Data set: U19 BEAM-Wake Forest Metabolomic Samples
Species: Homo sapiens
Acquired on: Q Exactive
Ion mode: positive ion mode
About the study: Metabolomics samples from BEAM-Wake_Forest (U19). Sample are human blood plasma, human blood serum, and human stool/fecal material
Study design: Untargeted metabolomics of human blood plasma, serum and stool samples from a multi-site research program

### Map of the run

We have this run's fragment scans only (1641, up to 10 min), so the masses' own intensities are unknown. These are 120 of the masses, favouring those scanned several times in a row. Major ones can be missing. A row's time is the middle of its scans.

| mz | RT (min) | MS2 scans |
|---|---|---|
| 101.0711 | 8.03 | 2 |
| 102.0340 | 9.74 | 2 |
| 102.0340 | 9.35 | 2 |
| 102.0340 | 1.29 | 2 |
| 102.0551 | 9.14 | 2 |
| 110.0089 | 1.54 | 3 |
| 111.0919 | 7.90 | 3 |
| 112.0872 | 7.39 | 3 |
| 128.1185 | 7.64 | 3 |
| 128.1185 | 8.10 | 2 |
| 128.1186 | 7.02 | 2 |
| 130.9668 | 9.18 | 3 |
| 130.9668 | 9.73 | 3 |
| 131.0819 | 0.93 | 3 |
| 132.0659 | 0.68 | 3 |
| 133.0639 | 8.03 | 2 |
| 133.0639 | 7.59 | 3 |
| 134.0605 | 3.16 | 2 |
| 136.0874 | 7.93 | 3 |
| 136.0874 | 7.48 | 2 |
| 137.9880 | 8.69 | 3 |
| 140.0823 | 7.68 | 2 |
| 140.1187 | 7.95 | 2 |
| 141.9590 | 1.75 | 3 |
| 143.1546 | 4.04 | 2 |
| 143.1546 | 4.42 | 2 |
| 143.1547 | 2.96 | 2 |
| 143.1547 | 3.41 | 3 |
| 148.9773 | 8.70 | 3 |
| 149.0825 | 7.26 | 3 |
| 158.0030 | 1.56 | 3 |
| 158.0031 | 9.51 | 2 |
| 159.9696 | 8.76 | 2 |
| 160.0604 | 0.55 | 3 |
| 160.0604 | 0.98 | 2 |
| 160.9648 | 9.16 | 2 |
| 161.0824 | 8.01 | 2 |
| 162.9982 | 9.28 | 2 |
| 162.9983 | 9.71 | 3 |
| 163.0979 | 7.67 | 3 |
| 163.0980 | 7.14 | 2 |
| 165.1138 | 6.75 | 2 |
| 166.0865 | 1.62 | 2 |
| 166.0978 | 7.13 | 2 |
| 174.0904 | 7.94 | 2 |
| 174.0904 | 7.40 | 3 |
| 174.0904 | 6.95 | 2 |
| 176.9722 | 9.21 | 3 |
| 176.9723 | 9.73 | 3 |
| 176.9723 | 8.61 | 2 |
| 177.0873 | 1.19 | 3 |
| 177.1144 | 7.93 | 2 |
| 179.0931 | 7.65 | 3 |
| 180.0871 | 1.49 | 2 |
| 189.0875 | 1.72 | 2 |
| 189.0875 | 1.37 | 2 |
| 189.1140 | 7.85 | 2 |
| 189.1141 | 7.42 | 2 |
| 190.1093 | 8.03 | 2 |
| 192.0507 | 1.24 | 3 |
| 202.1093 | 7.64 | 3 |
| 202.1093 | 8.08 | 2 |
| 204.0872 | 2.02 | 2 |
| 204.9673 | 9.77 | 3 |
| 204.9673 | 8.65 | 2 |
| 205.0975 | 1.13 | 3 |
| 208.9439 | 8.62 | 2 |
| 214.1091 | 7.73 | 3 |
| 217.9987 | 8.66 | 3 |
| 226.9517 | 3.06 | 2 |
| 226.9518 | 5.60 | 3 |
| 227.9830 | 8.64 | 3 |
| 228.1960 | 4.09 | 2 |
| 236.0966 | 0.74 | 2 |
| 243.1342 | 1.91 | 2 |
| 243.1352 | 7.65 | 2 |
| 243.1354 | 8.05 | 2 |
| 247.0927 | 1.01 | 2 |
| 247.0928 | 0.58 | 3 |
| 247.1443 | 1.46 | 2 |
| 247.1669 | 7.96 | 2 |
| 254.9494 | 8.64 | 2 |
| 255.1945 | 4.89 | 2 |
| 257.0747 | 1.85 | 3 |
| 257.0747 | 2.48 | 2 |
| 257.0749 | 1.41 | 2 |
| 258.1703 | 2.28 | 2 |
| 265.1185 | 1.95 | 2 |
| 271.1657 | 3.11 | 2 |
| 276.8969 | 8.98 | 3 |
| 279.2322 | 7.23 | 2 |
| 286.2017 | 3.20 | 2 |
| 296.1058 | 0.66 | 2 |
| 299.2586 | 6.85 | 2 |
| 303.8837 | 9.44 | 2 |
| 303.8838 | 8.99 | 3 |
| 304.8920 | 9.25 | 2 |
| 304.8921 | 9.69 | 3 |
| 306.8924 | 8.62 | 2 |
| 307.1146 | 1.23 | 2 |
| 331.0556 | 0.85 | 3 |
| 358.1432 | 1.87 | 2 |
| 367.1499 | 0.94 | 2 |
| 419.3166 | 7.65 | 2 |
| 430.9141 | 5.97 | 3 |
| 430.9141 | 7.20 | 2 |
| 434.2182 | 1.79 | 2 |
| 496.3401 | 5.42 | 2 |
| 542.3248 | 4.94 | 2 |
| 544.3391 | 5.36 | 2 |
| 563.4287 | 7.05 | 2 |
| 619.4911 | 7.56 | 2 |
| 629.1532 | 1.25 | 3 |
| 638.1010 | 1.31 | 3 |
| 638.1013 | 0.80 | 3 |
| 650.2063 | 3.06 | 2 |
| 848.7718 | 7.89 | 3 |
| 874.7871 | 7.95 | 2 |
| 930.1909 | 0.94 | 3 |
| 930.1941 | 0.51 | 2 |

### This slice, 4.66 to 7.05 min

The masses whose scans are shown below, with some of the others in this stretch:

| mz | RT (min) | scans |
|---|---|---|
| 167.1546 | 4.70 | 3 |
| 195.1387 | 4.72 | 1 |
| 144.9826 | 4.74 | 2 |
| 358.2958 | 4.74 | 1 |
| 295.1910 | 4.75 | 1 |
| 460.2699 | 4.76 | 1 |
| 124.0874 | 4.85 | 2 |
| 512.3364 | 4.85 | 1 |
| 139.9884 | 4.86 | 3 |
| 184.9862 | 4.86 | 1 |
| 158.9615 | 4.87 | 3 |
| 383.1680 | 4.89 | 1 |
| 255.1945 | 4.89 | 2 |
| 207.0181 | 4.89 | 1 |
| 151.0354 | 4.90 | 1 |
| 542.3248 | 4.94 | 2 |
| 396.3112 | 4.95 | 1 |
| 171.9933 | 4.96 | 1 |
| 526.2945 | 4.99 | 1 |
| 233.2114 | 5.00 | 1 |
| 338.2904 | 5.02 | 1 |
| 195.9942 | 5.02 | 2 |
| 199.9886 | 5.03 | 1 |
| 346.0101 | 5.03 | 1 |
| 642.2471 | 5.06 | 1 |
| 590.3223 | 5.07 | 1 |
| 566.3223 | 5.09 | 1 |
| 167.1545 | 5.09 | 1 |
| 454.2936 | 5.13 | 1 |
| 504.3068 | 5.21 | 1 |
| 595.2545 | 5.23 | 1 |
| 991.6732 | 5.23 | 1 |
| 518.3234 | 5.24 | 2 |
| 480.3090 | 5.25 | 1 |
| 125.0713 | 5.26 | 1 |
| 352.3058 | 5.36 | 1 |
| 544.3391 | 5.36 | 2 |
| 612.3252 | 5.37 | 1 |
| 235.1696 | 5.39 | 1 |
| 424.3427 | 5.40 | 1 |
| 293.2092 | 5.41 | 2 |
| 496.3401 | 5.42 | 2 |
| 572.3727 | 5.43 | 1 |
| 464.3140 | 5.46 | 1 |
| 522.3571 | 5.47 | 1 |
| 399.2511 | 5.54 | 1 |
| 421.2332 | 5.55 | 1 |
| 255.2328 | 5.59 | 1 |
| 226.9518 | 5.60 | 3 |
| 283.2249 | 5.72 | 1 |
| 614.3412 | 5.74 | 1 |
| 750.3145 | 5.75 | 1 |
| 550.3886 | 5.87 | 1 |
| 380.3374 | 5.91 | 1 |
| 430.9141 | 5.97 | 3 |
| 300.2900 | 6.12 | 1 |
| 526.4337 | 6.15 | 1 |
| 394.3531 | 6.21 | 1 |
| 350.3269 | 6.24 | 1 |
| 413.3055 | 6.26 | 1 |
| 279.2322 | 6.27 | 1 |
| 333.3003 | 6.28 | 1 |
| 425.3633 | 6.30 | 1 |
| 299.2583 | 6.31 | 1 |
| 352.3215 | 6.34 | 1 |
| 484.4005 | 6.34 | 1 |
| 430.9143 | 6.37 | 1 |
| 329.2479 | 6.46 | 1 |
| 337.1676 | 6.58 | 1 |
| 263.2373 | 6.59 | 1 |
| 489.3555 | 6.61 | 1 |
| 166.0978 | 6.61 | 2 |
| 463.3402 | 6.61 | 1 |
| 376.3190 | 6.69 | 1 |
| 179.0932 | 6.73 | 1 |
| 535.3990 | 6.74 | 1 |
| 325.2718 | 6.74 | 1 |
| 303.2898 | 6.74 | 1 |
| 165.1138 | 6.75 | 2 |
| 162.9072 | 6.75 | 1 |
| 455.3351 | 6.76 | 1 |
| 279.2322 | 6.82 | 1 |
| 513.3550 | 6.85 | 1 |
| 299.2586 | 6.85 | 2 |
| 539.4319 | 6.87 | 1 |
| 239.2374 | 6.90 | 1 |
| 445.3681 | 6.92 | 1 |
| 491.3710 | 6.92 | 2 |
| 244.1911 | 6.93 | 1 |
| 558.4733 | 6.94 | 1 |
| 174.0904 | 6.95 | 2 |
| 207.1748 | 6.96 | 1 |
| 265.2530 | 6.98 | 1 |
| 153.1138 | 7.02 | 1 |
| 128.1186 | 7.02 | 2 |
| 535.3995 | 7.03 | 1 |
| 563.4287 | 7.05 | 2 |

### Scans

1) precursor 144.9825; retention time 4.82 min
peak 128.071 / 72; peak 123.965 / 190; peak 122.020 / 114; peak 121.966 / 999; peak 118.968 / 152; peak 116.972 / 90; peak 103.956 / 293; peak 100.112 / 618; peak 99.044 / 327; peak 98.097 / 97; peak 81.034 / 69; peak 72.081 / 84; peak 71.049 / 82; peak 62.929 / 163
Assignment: Likely inorganic or metal-containing ion. A better scan would help confirm this. (p = 0.78)

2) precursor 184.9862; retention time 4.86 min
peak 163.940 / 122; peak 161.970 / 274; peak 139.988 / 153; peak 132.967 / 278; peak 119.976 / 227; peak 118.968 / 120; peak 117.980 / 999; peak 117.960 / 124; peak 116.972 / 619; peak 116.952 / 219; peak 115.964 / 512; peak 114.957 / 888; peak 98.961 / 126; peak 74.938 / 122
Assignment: Likely inorganic or metal-containing ion. (p = 0.80)

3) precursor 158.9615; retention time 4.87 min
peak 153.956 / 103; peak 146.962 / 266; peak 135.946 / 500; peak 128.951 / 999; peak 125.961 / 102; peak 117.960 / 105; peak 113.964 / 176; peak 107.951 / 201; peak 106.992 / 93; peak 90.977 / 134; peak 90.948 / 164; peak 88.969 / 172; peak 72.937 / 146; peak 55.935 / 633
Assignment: Likely salt cluster ion. (p = 0.80)

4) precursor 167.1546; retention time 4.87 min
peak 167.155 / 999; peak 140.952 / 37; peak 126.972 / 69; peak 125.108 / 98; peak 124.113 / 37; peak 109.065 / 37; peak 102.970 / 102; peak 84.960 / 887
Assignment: Ion formula probably C10H19N2+. This spectrum alone may not be enough to confirm it.

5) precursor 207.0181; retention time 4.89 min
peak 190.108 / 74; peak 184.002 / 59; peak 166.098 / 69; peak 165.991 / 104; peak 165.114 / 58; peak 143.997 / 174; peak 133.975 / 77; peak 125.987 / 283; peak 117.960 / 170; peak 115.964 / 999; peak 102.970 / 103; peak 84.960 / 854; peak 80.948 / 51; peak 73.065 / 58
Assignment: Likely inorganic or metal-containing ion. (p = 0.80)

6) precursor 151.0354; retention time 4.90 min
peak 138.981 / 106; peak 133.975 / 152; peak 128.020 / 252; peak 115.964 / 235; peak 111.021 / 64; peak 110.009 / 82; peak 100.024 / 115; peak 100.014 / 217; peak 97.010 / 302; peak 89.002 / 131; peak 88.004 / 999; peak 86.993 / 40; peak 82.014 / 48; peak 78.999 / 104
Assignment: Probably not a sample metabolite as such: magnesium adduct ion, MgC5H7N2O2+. A better scan would help confirm this. (p = 0.77)

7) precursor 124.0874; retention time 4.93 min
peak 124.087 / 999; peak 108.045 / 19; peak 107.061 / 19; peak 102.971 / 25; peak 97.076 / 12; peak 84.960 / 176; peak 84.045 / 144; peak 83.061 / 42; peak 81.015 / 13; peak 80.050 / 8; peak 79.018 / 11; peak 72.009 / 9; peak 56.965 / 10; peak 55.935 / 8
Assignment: Ion formula probably C6H10N3+. This spectrum alone may not be enough to confirm it.

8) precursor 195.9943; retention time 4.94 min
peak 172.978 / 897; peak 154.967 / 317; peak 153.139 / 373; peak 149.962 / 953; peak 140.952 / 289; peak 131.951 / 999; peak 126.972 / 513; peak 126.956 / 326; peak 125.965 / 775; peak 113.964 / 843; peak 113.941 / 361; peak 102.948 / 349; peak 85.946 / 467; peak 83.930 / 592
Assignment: Likely inorganic or metal-containing ion. (p = 0.80)

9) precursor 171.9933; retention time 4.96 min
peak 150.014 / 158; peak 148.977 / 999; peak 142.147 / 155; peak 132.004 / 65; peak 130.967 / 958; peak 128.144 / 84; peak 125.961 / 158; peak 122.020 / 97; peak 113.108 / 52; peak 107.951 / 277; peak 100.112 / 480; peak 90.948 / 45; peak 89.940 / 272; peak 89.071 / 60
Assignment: Likely inorganic or metal-containing ion. (p = 0.80)

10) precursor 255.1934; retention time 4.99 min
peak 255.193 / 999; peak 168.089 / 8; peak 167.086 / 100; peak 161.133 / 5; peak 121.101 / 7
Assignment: Composition C13H28NaO3+; not identified further. This ion alone may not settle the call.

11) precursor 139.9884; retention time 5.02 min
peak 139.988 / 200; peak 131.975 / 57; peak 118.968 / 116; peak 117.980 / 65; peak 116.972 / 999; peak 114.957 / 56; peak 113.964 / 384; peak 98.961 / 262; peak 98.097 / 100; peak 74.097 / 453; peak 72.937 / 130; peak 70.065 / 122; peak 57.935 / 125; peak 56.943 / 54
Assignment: Likely inorganic or metal-containing ion. (p = 0.80)

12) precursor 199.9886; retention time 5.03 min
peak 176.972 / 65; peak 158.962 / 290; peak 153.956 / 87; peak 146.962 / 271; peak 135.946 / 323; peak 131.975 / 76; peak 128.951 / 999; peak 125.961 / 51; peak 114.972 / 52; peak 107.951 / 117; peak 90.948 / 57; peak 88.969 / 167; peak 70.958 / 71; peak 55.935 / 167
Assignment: Likely inorganic or metal-containing ion. (p = 0.80)

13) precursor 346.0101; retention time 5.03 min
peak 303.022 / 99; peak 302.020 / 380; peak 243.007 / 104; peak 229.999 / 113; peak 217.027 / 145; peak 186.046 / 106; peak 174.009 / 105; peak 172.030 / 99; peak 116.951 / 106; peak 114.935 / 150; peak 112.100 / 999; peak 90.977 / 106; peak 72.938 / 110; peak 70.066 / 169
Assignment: Probably not a sample metabolite as such: iron adduct ion, FeC10H14N2O8+. (p = 0.71)

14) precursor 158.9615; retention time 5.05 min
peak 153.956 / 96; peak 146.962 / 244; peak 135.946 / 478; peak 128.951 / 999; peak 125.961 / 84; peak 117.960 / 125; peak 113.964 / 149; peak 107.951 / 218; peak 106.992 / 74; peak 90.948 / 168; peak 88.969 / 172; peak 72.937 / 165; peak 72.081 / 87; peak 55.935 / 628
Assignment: Likely salt cluster ion. (p = 0.80)

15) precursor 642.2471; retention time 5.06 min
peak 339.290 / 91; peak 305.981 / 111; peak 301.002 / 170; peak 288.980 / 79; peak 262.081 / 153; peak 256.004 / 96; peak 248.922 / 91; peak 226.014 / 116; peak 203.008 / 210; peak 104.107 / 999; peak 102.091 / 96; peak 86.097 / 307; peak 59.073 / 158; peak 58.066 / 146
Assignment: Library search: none. Formula: undetermined. By mass alone: 104.107 C5H14NO+, 102.091 C5H12NO+, 86.097 C5H12N+, 58.066 C3H8N+. Often a marker: 104.107 (choline); isomers are possible.

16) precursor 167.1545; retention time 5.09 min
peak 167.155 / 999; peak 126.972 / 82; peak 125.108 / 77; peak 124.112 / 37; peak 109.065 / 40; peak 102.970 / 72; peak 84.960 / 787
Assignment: Ion formula probably C10H19N2+. This spectrum alone may not be enough to confirm it.

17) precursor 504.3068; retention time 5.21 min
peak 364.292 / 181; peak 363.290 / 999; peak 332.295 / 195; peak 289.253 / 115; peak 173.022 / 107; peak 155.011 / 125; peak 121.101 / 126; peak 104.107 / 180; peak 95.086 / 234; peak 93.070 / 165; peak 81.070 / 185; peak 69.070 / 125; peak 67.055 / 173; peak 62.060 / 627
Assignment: C25H47NO7P+; most likely C25H46NO7P as [M+H]+. No structure assigned. (p = 0.95).
Annotated peaks:
- 62.060: C2H8NO+
- 67.055: C5H7+
- 69.070: C5H9+
- 81.070: C6H9+
- 93.070: C7H9+
- 95.086: C7H11+
- 104.107: C5H14NO+
- 121.101: C9H13+
- 155.011: C3H8O5P+
- 173.022: C3H10O6P+
- 289.253: C20H33O+
- 332.295: C22H38NO+ loss of C3H9O6P
- 363.290: C23H39O3+ loss of C2H8NO4P

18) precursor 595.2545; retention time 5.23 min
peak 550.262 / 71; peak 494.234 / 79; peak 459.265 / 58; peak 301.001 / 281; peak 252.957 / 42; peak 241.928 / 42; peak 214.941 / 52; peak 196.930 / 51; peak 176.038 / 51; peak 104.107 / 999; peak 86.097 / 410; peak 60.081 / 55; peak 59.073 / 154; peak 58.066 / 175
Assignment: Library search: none. Formula: undetermined. By mass alone: 104.107 C5H14NO+, 86.097 C5H12N+, 58.066 C3H8N+. Often a marker: 104.107 (choline); isomers are possible.

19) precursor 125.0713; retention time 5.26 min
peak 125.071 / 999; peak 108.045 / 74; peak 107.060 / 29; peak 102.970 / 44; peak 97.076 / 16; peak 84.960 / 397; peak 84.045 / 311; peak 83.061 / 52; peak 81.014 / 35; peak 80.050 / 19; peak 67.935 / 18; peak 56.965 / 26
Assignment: Ion formula probably C6H9N2O+.

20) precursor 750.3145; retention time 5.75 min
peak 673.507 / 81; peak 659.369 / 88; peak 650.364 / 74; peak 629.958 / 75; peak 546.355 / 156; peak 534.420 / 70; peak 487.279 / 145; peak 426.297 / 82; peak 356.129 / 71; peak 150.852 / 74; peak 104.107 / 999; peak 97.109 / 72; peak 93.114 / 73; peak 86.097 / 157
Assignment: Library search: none. Tentative formulas, best first: C41H52NO8S2+, score 0.35. By mass alone: 104.107 C5H14NO+, 86.097 C5H12N+. Often a marker: 104.107 (choline), 86.097 (leucine or isoleucine immonium); isomers are possible.

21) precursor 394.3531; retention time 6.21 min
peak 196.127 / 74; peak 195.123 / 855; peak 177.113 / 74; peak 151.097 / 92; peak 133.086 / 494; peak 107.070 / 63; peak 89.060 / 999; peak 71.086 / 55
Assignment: C21H48NO5+; most likely C21H44O5 as [M+NH4]+. No structure assigned. (p = 0.98).
Ranked candidates for C21H44O5 [M+NH4]+:
- 2-[2-[2-(2-tridecoxyethoxy)ethoxy]ethoxy]ethanol, CCCCCCCCCCCCCOCCOCCOCCOCCO: 0.13
- 2-[2-[2-(2-tridecan-7-yloxyethoxy)ethoxy]ethoxy]ethanol, CCCCCCC(CCCCCC)OCCOCCOCCOCCO: 0.06
- CCCCCCCCCCCC(C)OCCOCCOCCOCCO (in silico): 0.04
- not listed: 0.77
Annotated peaks:
- 71.086: C5H11+
- 107.070: C4H11O3+
- 151.097: C6H15O4+
- 195.123: C8H19O5+ loss of C13H29N

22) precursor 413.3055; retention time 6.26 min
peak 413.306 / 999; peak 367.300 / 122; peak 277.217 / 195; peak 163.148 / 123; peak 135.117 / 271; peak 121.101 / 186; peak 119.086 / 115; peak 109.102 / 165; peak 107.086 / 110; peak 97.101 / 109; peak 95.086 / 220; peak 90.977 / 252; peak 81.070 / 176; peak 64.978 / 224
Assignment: Composition C27H41O3+; not identified further. (p = 0.98).
Ranked candidates for C27H40O3 [M+H]+:
- CCC1(C)CCCC2(C)C1CCC1(C)C3CCC4=C(C(=O)OC4C)C3(C)C(=O)CC21: 0.06
- Calcipotriol, C=C1C(=CC=C2CCCC3(C)C2CCC3C(C)C=CC(O)C2CC2)CC(O)CC1O: 0.05
- not listed: 0.89
Annotated peaks:
- 81.070: C6H9+
- 95.086: C7H11+
- 97.101: C7H13+
- 107.086: C8H11+
- 109.102: C8H13+
- 119.086: C9H11+
- 121.101: C9H13+
- 135.117: C10H15+
- 163.148: C12H19+
- 277.217: C18H29O2+ loss of C9H12O
- 367.300: C26H39O+ loss of CH2O2
- 413.306: C27H41O3+ (precursor)

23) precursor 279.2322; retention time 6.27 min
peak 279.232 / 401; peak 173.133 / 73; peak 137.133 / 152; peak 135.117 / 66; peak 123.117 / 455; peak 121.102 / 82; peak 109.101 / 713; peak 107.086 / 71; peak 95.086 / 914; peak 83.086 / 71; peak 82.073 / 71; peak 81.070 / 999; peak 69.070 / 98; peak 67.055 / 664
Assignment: Composition C18H31O2+; not identified further. (p = 1.00).
Annotated peaks:
- 67.055: C5H7+
- 69.070: C5H9+
- 81.070: C6H9+ loss of C12H22O2
- 83.086: C6H11+ loss of C12H20O2
- 95.086: C7H11+ loss of C11H20O2
- 107.086: C8H11+ loss of C10H20O2
- 109.101: C8H13+ loss of C10H18O2
- 121.102: C9H13+ loss of C9H18O2
- 123.117: C9H15+ loss of C9H16O2
- 135.117: C10H15+ loss of C8H16O2
- 137.133: C10H17+ loss of C8H14O2
- 279.232: C18H31O2+ (precursor)

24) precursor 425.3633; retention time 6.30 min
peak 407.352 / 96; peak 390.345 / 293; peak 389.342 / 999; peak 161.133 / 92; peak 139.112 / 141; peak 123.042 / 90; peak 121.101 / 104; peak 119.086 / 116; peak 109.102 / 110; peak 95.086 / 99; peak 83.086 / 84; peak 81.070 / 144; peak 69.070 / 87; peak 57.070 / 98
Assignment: C26H49O4+; most likely C26H48O4 as [M+H]+. No structure assigned. (p = 0.93).
Annotated peaks:
- 57.070: C4H9+
- 69.070: C5H9+
- 81.070: C6H9+
- 83.086: C6H11+
- 95.086: C7H11+
- 109.102: C8H13+
- 119.086: C9H11+
- 121.101: C9H13+
- 139.112: C9H15O+
- 161.133: C12H17+
- 389.342: C26H45O2+ loss of 2 H2O
- 407.352: C26H47O3+ loss of H2O

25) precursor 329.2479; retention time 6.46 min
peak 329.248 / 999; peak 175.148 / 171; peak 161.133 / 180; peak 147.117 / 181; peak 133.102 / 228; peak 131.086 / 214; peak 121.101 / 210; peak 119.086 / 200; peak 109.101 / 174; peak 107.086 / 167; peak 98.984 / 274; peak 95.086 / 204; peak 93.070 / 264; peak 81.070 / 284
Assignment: Composition C22H33O2+; not identified further. (p = 1.00).
Annotated peaks:
- 81.070: C6H9+
- 93.070: C7H9+
- 95.086: C7H11+
- 107.086: C8H11+
- 109.101: C8H13+
- 119.086: C9H11+
- 121.101: C9H13+
- 131.086: C10H11+ loss of C12H22O2
- 133.102: C10H13+ loss of C12H20O2
- 147.117: C11H15+ loss of C11H18O2
- 161.133: C12H17+ loss of C10H16O2
- 175.148: C13H19+ loss of C9H14O2
- 329.248: C22H33O2+ (precursor)

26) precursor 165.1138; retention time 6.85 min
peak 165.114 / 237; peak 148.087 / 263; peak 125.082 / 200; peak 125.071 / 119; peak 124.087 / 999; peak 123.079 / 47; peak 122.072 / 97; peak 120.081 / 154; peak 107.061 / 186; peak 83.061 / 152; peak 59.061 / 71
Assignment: Composition C8H13N4+; not identified further. (p = 1.00).
Annotated peaks:
- 59.061: C2H7N2+ loss of C6H6N2
- 83.061: C4H7N2+ loss of C4H6N2
- 107.061: C6H7N2+ loss of C2H6N2
- 122.072: C6H8N3+ loss of C2H5N
- 124.087: C6H10N3+ loss of C2H3N
- 125.082: C5H9N4+ loss of C3H4
- 148.087: C8H10N3+ loss of NH3
- 165.114: C8H13N4+ (precursor)

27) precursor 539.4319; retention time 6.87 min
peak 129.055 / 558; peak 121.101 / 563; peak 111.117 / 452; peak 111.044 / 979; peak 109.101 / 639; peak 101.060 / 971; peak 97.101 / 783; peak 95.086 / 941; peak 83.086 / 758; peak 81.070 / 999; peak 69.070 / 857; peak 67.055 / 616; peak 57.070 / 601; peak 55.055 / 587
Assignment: Ion formula probably C32H59O6+. This ion alone may not settle the call. (p = 0.70).
Annotated peaks:
- 55.055: C4H7+
- 57.070: C4H9+
- 67.055: C5H7+
- 69.070: C5H9+
- 81.070: C6H9+
- 83.086: C6H11+
- 95.086: C7H11+
- 97.101: C7H13+
- 101.060: C5H9O2+
- 109.101: C8H13+
- 111.044: C6H7O2+
- 111.117: C8H15+
- 121.101: C9H13+
- 129.055: C6H9O3+

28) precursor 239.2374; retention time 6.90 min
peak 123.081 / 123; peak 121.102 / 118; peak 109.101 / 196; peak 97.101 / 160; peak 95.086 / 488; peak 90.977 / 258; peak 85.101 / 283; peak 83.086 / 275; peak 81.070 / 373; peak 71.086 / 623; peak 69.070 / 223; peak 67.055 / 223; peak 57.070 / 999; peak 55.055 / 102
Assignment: Composition C16H31O+; not identified further. (p = 1.00).
Annotated peaks:
- 55.055: C4H7+ loss of C12H24O
- 57.070: C4H9+ loss of C12H22O
- 67.055: C5H7+ loss of C11H24O
- 69.070: C5H9+ loss of C11H22O
- 71.086: C5H11+ loss of C11H20O
- 81.070: C6H9+ loss of C10H22O
- 83.086: C6H11+ loss of C10H20O
- 85.101: C6H13+ loss of C10H18O
- 95.086: C7H11+ loss of C9H20O
- 97.101: C7H13+ loss of C9H18O
- 109.101: C8H13+ loss of C8H18O
- 121.102: C9H13+

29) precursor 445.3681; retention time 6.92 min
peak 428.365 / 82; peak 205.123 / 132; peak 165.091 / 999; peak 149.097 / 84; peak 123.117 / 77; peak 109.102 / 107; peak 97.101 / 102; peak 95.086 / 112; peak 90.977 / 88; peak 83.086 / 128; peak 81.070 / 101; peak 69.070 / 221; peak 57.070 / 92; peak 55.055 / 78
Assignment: Composition C29H49O3+; not identified further. (p = 1.00).
Annotated peaks:
- 55.055: C4H7+
- 57.070: C4H9+
- 69.070: C5H9+
- 81.070: C6H9+
- 83.086: C6H11+
- 95.086: C7H11+
- 97.101: C7H13+
- 109.102: C8H13+
- 123.117: C9H15+
- 149.097: C10H13O+
- 165.091: C10H13O2+
- 205.123: C13H17O2+

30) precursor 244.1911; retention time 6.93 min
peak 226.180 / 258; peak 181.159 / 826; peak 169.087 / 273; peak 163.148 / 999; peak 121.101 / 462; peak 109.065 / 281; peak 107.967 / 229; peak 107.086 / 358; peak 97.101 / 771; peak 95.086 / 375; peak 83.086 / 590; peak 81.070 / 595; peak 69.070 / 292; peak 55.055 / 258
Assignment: C13H26NO3+; most likely C13H25NO3 as [M+H]+. No structure assigned. (p = 0.91). Class: Fatty Acyls.
Ranked candidates for C13H25NO3 [M+H]+:
- 13-amino-13-oxotridecanoic acid, NC(=O)CCCCCCCCCCCC(=O)O (in silico): 0.13
- not listed: 0.87
Annotated peaks:
- 55.055: C4H7+ loss of C9H19NO3
- 69.070: C5H9+ loss of C8H17NO3
- 81.070: C6H9+ loss of C7H17NO3
- 83.086: C6H11+ loss of C7H15NO3
- 95.086: C7H11+ loss of C6H15NO3
- 97.101: C7H13+ loss of C6H13NO3
- 107.086: C8H11+
- 109.065: C7H9O+
- 121.101: C9H13+
- 163.148: C12H19+
- 181.159: C12H21O+ loss of CH5NO2
- 226.180: C13H24NO2+ loss of H2O

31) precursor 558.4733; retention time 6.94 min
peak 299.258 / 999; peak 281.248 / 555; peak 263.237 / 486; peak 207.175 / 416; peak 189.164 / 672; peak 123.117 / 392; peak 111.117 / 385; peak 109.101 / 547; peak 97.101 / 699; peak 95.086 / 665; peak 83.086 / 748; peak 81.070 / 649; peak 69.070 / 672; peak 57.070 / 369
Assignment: C32H64NO6+; most likely C32H60O6 as [M+NH4]+. No structure assigned. (p = 0.93).
Annotated peaks:
- 57.070: C4H9+
- 69.070: C5H9+
- 81.070: C6H9+
- 83.086: C6H11+
- 95.086: C7H11+
- 97.101: C7H13+
- 109.101: C8H13+
- 111.117: C8H15+
- 123.117: C9H15+
- 189.164: C14H21+
- 207.175: C14H23O+
- 263.237: C18H31O+
- 281.248: C18H33O2+
- 299.258: C18H35O3+

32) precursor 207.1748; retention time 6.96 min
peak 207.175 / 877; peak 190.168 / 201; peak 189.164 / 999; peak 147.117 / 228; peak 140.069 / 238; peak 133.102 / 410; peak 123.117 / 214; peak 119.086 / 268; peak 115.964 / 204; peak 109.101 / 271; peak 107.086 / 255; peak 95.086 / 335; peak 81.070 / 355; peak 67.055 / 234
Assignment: Composition C14H23O+; not identified further. (p = 1.00).
Annotated peaks:
- 67.055: C5H7+ loss of C9H16O
- 81.070: C6H9+ loss of C8H14O
- 95.086: C7H11+ loss of C7H12O
- 107.086: C8H11+ loss of C6H12O
- 109.101: C8H13+ loss of C6H10O
- 119.086: C9H11+ loss of C5H12O
- 123.117: C9H15+ loss of C5H8O
- 133.102: C10H13+ loss of C4H10O
- 147.117: C11H15+ loss of C3H8O
- 189.164: C14H21+ loss of H2O
- 207.175: C14H23O+ (precursor)

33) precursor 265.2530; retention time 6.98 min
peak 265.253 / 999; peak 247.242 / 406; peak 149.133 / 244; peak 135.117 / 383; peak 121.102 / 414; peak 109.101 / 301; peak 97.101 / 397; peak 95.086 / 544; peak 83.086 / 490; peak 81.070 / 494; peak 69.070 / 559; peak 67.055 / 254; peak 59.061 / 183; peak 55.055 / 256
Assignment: Composition C18H33O+; not identified further. (p = 1.00).
Annotated peaks:
- 55.055: C4H7+
- 67.055: C5H7+ loss of C13H26O
- 69.070: C5H9+ loss of C13H24O
- 81.070: C6H9+ loss of C12H24O
- 83.086: C6H11+ loss of C12H22O
- 95.086: C7H11+ loss of C11H22O
- 97.101: C7H13+ loss of C11H20O
- 109.101: C8H13+ loss of C10H20O
- 121.102: C9H13+ loss of C9H20O
- 135.117: C10H15+ loss of C8H18O
- 149.133: C11H17+ loss of C7H16O
- 247.242: C18H31+ loss of H2O
- 265.253: C18H33O+ (precursor)

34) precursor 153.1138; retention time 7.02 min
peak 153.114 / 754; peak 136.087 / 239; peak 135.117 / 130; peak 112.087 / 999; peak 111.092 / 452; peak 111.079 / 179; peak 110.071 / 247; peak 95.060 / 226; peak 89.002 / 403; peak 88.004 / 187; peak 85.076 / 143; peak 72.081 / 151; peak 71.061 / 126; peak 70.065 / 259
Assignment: Composition C7H13N4+; not identified further. (p = 1.00).
Annotated peaks:
- 70.065: C4H8N+ loss of C3H5N3
- 71.061: C3H7N2+ loss of C4H6N2
- 72.081: C4H10N+ loss of C3H3N3
- 85.076: C4H9N2+ loss of C3H4N2
- 95.060: C5H7N2+ loss of C2H6N2
- 110.071: C5H8N3+ loss of C2H5N
- 111.092: C6H11N2+ loss of CH2N2
- 112.087: C5H10N3+ loss of C2H3N
- 136.087: C7H10N3+ loss of NH3
- 153.114: C7H13N4+ (precursor)

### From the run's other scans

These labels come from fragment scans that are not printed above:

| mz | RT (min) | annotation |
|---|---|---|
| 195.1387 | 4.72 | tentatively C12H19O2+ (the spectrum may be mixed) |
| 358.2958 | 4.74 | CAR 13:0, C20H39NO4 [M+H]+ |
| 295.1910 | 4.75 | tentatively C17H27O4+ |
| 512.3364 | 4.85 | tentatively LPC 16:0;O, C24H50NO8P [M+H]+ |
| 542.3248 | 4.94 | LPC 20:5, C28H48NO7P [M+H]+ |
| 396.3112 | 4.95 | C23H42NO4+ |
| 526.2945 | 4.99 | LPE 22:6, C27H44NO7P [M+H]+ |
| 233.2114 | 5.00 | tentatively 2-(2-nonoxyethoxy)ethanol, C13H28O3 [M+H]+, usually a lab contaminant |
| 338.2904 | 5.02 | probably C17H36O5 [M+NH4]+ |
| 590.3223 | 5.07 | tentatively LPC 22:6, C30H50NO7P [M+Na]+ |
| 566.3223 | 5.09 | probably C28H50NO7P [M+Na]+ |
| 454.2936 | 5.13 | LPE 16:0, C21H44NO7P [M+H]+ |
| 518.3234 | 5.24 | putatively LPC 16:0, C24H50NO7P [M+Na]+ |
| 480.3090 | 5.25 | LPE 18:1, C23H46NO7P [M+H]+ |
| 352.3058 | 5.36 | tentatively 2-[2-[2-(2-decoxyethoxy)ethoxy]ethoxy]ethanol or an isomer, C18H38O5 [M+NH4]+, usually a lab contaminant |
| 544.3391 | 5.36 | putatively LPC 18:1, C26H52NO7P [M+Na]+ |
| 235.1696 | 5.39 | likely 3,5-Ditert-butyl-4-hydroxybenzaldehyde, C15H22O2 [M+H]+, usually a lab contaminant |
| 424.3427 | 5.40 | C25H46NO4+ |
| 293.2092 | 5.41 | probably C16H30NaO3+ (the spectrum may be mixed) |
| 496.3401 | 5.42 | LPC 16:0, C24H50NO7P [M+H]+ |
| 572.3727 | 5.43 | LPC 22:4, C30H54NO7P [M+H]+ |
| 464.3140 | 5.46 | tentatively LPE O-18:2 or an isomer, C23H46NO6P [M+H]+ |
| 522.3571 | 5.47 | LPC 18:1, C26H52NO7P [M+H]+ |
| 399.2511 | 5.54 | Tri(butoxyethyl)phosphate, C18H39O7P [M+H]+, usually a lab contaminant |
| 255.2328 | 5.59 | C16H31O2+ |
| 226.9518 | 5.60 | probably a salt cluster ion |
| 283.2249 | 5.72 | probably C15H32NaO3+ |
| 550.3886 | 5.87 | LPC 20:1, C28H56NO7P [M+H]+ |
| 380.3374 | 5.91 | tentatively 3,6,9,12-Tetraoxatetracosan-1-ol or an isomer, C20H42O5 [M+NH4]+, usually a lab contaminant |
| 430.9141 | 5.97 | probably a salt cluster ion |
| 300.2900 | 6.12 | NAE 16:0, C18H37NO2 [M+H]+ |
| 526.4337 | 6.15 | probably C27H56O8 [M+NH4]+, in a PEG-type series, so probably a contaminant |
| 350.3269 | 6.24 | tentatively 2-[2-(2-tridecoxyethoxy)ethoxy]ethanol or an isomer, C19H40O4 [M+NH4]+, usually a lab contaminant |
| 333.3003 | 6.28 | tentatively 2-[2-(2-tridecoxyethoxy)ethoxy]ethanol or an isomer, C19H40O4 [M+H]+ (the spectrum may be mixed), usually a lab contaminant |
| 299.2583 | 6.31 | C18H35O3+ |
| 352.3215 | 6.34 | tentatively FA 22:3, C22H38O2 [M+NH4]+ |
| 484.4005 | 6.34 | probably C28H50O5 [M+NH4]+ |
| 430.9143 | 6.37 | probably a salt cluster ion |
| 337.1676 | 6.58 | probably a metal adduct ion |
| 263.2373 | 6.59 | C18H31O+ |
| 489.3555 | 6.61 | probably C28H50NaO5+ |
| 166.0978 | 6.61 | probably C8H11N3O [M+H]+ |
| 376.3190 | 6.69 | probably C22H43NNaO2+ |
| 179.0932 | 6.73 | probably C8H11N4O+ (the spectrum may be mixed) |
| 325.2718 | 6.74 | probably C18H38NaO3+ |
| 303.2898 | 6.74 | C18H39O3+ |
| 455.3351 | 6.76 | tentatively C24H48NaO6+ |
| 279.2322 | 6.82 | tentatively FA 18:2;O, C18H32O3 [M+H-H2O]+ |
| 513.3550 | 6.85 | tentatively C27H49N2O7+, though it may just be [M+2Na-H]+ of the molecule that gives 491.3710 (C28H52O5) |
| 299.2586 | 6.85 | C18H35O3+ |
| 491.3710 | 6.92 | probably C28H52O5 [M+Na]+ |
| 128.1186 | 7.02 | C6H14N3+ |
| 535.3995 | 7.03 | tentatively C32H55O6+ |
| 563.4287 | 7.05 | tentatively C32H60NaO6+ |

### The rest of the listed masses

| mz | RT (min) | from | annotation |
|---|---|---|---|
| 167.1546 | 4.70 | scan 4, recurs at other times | tentatively C10H19N2+ (perhaps background, or a peak's tail) |
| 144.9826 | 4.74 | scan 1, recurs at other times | probably an inorganic or metal-containing ion (perhaps background, or a peak's tail) |
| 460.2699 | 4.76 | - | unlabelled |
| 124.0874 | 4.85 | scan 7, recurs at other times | tentatively C6H10N3+ (perhaps background, or a peak's tail) |
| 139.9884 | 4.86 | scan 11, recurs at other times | probably an inorganic or metal-containing ion (perhaps background, or a peak's tail) |
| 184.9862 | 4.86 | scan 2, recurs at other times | probably an inorganic or metal-containing ion (perhaps background, or a peak's tail) |
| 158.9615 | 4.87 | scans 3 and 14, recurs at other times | probably a salt cluster ion (perhaps background, or a peak's tail) |
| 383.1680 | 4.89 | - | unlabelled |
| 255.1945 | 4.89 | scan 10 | probably C13H28NaO3+ |
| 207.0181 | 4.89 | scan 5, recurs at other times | probably an inorganic or metal-containing ion (perhaps background, or a peak's tail) |
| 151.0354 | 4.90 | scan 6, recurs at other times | probably a magnesium adduct ion (perhaps background, or a peak's tail) |
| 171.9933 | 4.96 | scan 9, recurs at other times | probably an inorganic or metal-containing ion (perhaps background, or a peak's tail) |
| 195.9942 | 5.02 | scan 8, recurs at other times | probably an inorganic or metal-containing ion (perhaps background, or a peak's tail) |
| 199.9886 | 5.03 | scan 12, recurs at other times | probably an inorganic or metal-containing ion (perhaps background, or a peak's tail) |
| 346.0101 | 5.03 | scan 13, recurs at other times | probably an iron adduct ion (perhaps background, or a peak's tail) |
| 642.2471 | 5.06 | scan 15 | unlabelled |
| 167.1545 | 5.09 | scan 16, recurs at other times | tentatively C10H19N2+ (perhaps background, or a peak's tail) |
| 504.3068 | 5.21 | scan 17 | probably C25H46NO7P [M+H]+ |
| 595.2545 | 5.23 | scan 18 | unlabelled |
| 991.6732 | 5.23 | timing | probably [2M+H]+ of the molecule that gives 518.3234 (putatively LPC 16:0) |
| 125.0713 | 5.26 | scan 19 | tentatively C6H9N2O+ |
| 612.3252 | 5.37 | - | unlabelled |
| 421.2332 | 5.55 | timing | probably [M+Na]+ of the molecule that gives 399.2511 (Tri(butoxyethyl)phosphate), usually a lab contaminant |
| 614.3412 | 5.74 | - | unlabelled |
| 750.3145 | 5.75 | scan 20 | unlabelled |
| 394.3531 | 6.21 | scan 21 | probably C21H44O5 [M+NH4]+, in a PEG-type series, so probably a contaminant |
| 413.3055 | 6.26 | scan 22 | C27H41O3+ |
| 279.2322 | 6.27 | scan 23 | C18H31O2+ |
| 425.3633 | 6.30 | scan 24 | probably C26H48O4 [M+H]+ |
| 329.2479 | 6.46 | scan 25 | C22H33O2+ |
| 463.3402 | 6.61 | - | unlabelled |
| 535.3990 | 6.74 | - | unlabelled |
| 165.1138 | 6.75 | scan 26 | C8H13N4+ |
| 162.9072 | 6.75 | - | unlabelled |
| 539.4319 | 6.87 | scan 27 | tentatively C32H59O6+ |
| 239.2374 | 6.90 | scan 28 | C16H31O+ |
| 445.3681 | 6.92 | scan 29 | C29H49O3+ |
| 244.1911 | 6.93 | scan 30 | probably C13H25NO3 [M+H]+ |
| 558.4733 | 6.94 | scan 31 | probably C32H60O6 [M+NH4]+ |
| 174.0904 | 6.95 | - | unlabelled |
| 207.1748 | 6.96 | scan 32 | C14H23O+ |
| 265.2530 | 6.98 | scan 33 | C18H33O+ |
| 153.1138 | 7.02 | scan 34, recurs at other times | C7H13N4+ (perhaps background, or a peak's tail) |

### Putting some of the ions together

- At 5.24 min, 2 masses probably come from one molecule, putatively LPC 16:0 (C24H50NO7P): 518.3234 [M+Na]+ and 991.6732 [2M+H]+.
- At 5.54 min, 2 masses probably come from one molecule, Tri(butoxyethyl)phosphate (C18H39O7P), usually a lab contaminant: 399.2511 [M+H]+ and 421.2332 [M+Na]+.